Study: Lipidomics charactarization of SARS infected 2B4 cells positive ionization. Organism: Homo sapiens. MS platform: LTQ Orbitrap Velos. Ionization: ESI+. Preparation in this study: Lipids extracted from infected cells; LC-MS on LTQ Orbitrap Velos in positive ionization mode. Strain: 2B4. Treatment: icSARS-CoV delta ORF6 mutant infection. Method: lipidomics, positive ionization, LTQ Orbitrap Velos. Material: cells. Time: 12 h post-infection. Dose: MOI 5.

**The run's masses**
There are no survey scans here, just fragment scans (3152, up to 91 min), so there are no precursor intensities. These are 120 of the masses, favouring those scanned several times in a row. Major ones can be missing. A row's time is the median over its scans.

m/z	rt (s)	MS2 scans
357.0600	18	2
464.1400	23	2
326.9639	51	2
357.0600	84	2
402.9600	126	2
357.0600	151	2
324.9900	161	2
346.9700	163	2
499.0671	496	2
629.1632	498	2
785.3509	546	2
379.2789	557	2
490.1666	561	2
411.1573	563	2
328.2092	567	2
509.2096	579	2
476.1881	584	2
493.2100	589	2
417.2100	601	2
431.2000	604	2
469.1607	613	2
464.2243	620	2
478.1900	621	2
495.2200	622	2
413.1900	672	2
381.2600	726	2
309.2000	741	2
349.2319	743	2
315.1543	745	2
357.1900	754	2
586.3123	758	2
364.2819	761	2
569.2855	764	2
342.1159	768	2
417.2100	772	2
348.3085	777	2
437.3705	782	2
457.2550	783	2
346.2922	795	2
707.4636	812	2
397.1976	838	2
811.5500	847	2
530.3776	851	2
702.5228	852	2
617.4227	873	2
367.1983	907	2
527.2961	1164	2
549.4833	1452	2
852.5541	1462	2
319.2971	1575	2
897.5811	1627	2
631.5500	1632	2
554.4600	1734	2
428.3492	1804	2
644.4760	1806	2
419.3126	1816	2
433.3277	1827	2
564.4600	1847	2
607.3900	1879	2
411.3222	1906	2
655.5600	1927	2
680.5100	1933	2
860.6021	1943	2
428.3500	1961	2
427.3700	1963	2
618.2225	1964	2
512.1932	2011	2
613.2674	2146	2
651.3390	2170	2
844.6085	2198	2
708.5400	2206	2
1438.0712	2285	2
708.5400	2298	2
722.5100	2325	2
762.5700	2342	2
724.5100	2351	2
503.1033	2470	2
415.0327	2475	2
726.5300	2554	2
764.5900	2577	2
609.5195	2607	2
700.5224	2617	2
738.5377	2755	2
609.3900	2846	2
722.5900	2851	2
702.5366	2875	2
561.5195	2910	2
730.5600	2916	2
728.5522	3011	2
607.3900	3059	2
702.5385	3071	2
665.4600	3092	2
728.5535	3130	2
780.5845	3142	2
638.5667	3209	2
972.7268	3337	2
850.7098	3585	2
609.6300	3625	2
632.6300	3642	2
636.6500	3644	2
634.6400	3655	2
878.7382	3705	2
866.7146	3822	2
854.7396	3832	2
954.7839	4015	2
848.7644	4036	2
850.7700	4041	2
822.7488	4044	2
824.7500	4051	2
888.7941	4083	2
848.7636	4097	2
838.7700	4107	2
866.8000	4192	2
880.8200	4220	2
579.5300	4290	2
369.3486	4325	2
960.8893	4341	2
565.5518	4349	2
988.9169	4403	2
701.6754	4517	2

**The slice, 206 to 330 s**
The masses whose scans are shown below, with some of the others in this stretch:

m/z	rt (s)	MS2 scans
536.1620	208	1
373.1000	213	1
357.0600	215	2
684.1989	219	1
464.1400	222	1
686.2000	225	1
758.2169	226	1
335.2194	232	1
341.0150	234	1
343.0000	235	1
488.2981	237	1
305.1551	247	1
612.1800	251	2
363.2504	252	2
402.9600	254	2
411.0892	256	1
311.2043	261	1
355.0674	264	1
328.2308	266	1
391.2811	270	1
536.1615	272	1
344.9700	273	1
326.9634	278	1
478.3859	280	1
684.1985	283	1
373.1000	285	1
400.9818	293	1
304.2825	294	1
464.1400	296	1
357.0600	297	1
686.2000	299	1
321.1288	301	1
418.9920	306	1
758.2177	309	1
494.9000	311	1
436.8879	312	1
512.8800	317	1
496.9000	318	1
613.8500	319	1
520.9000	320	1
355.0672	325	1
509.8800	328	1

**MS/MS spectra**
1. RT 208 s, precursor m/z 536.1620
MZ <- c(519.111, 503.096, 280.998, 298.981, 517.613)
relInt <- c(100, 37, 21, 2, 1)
Reads as siloxane background ion. This scan alone may not settle the call.

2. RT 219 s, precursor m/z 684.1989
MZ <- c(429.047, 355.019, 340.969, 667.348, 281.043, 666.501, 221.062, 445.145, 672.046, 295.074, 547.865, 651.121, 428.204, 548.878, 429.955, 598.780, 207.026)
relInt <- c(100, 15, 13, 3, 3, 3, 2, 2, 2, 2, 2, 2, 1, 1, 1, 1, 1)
Reads as siloxane background ion. This scan alone may not settle the call.

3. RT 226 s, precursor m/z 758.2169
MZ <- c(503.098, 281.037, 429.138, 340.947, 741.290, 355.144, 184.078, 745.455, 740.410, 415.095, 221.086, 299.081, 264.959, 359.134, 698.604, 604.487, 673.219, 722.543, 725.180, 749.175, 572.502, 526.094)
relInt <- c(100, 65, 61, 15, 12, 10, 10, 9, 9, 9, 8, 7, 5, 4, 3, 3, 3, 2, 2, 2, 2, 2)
Reads as siloxane background ion. This scan alone may not settle the call.

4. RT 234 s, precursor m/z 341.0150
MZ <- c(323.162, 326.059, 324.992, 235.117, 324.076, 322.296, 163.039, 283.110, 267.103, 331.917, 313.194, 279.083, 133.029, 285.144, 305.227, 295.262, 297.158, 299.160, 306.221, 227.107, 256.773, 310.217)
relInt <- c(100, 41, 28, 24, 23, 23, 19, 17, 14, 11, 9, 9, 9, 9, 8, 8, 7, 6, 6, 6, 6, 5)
Reads as inorganic or metal-containing ion. This scan alone may not settle the call.

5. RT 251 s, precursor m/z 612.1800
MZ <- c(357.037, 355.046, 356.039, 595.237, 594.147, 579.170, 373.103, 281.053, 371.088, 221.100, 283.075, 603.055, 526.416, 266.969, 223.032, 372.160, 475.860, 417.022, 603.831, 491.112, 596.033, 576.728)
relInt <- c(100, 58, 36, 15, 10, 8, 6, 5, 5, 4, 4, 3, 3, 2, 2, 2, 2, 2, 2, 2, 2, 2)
Reads as siloxane background ion. This scan alone may not settle the call.

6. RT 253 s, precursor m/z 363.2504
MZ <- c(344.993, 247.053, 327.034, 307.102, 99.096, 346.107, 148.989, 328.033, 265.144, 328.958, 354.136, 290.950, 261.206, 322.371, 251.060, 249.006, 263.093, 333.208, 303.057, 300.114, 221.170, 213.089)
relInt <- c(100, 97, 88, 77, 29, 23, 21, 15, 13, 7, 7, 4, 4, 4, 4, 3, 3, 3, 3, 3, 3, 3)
Tentative composition C22H35O4+. This scan alone may not settle the call. Much of the strong signal is not assigned to this ion.

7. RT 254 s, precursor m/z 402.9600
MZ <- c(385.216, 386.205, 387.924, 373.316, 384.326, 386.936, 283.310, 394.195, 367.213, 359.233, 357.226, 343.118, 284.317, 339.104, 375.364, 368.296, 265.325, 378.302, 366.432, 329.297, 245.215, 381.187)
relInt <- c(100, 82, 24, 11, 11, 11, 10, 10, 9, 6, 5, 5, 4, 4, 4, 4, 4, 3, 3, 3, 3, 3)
Reads as inorganic or metal-containing ion. This scan alone may not settle the call.

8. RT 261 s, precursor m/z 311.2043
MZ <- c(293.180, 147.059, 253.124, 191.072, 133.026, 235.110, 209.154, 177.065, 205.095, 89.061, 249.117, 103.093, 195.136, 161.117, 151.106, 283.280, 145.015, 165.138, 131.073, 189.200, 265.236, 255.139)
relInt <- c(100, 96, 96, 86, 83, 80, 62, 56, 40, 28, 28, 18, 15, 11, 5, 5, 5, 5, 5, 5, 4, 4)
Tentative composition C14H31O7+. This scan alone may not settle the call. Much of the strong signal is not assigned to this ion.

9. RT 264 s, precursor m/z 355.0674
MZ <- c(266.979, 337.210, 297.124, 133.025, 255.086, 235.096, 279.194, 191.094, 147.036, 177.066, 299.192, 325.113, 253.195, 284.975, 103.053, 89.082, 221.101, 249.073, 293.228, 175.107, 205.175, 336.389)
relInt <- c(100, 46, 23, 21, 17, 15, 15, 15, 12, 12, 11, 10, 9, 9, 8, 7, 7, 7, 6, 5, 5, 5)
Reads as siloxane background ion. This scan alone may not settle the call.

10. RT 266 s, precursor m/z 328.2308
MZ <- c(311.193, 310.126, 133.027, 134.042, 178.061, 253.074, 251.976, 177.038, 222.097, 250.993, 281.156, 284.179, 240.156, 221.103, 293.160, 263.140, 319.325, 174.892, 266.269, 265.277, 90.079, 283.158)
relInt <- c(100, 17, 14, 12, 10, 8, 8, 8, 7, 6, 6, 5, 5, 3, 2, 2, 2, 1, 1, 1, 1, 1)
Tentative composition C14H34NO7+. This ion alone may not settle the call.

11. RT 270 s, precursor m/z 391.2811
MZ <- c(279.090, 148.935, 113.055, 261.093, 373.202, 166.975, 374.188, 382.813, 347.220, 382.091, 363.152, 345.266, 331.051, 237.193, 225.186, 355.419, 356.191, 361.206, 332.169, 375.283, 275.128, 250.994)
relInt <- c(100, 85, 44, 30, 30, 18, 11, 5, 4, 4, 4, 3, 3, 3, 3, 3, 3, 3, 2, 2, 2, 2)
Tentative composition C24H39O4+. Much of the strong signal is not assigned to this ion.

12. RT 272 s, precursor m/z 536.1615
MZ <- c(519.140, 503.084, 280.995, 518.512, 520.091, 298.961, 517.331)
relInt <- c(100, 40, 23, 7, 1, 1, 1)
Reads as siloxane background ion. This scan alone may not settle the call.

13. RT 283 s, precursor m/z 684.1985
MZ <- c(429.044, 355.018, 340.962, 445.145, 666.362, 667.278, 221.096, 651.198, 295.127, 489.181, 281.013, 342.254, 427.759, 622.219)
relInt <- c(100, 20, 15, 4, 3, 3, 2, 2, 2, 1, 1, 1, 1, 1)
Reads as siloxane background ion. This scan alone may not settle the call.

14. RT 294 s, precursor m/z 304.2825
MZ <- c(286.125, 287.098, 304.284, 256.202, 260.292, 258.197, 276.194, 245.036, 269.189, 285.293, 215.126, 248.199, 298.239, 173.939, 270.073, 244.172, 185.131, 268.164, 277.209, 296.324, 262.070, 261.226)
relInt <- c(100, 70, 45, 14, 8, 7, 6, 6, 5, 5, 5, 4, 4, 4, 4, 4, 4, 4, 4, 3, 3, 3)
Composition C17H38NO3+; not identified further. This scan alone may not settle the call. Much of the strong signal is not assigned to this ion.

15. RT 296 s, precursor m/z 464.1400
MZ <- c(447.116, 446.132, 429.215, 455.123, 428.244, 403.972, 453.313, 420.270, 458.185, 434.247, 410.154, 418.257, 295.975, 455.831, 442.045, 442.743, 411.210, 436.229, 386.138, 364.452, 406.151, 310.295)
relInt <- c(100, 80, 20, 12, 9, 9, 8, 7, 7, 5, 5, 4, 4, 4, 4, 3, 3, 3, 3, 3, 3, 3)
Tentative formulas, best first: C24H22N3O7+, score 0.57; C27H27ClNO2S+, score 0.11. Assuming C24H22N3O7+: assigned ions: 447.116 C24H19N2O7+, 446.132 C24H20N3O6+. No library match.

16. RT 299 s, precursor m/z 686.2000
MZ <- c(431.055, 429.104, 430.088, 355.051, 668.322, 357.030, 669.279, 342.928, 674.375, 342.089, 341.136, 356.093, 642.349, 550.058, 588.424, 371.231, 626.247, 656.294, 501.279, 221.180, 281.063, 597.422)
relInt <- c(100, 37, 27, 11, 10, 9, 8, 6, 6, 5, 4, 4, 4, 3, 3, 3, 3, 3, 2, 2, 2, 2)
Tentative formulas, best first: C31H37NNaO15+, score 0.30. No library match.

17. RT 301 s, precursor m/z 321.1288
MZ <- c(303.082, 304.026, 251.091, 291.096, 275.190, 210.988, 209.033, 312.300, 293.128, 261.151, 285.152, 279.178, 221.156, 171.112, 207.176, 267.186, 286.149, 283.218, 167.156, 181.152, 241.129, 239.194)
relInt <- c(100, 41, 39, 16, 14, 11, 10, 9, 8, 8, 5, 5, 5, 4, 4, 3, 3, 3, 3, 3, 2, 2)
Tentative composition C15H22NaO6+. This scan alone may not settle the call. Much of the strong signal is not assigned to this ion.

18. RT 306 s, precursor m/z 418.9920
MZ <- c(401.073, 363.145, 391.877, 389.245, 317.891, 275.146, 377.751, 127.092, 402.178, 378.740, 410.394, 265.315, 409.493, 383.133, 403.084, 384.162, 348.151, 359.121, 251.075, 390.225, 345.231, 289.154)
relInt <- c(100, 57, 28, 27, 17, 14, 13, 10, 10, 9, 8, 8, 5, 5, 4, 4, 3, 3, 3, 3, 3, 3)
Reads as inorganic or metal-containing ion. This scan alone may not settle the call.

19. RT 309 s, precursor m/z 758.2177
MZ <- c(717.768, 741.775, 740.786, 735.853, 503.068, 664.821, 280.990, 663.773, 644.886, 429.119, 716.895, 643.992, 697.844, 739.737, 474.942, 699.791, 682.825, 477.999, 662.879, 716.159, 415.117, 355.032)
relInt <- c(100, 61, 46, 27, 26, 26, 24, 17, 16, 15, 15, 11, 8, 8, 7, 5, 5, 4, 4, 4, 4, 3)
Reads as siloxane background ion. This scan alone may not settle the call.

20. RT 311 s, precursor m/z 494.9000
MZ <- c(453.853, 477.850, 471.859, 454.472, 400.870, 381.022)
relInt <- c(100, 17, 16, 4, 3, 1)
Reads as inorganic or metal-containing ion.

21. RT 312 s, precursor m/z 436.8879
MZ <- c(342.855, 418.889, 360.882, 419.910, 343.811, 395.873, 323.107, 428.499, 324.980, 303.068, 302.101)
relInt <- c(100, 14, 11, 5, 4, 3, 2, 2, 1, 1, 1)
Reads as inorganic or metal-containing ion.

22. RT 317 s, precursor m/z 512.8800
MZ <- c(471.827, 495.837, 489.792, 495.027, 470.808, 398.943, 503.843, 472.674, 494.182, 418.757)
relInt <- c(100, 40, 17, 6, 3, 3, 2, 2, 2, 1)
Reads as inorganic or metal-containing ion.

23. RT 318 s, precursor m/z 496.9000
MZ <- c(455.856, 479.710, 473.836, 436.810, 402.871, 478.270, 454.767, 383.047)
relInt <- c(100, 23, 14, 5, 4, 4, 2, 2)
Reads as inorganic or metal-containing ion.

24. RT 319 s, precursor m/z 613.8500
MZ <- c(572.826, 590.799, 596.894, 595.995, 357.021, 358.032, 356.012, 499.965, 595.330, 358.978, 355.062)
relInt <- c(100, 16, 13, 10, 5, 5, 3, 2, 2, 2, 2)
Reads as inorganic or metal-containing ion. This scan alone may not settle the call.

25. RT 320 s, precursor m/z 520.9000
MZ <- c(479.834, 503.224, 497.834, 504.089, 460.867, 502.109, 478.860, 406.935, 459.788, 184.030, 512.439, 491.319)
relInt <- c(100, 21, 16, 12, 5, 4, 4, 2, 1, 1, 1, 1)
Reads as inorganic or metal-containing ion.

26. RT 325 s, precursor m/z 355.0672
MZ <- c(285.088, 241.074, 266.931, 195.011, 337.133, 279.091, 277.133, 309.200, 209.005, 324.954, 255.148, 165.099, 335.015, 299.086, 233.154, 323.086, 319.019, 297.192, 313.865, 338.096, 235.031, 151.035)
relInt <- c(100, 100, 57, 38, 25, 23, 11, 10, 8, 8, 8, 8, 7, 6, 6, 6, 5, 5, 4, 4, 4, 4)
Reads as siloxane background ion. This scan alone may not settle the call.

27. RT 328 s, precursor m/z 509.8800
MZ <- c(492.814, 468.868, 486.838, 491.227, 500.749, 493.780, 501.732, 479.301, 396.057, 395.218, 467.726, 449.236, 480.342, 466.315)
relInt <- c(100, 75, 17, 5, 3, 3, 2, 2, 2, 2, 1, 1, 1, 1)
Reads as inorganic or metal-containing ion.

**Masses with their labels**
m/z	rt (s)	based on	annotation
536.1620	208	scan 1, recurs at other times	probably a siloxane background ion (perhaps background, or a peak's tail)
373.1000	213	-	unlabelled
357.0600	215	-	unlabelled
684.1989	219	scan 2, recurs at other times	probably a siloxane background ion (perhaps background, or a peak's tail)
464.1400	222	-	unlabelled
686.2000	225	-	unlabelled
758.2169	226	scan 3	probably a siloxane background ion
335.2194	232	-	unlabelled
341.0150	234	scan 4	probably an inorganic or metal-containing ion
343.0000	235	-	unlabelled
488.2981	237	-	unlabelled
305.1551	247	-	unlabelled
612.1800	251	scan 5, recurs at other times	probably a siloxane background ion (perhaps background, or a peak's tail)
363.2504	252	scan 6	tentatively C22H35O4+ (the spectrum may be mixed)
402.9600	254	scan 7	probably an inorganic or metal-containing ion
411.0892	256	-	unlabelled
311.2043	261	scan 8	tentatively C14H31O7+ (the spectrum may be mixed)
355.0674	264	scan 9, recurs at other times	probably a siloxane background ion (perhaps background, or a peak's tail)
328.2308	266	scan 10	tentatively C14H34NO7+
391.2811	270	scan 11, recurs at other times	tentatively C24H39O4+ (the spectrum may be mixed) (perhaps background, or a peak's tail)
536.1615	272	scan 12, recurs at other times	probably a siloxane background ion (perhaps background, or a peak's tail)
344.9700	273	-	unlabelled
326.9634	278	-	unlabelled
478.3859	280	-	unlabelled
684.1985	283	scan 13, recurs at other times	probably a siloxane background ion (perhaps background, or a peak's tail)
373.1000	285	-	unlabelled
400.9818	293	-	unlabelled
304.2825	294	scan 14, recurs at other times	probably C17H38NO3+ (the spectrum may be mixed) (perhaps background, or a peak's tail)
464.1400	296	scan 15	unlabelled
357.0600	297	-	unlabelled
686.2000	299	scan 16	unlabelled
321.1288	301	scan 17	tentatively C15H22NaO6+ (the spectrum may be mixed)
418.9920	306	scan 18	probably an inorganic or metal-containing ion
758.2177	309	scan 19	probably a siloxane background ion
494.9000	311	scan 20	probably an inorganic or metal-containing ion
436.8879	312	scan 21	probably an inorganic or metal-containing ion
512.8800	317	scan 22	probably an inorganic or metal-containing ion
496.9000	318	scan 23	probably an inorganic or metal-containing ion
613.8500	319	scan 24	probably an inorganic or metal-containing ion
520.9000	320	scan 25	probably an inorganic or metal-containing ion
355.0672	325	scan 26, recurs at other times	probably a siloxane background ion (perhaps background, or a peak's tail)
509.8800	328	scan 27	probably an inorganic or metal-containing ion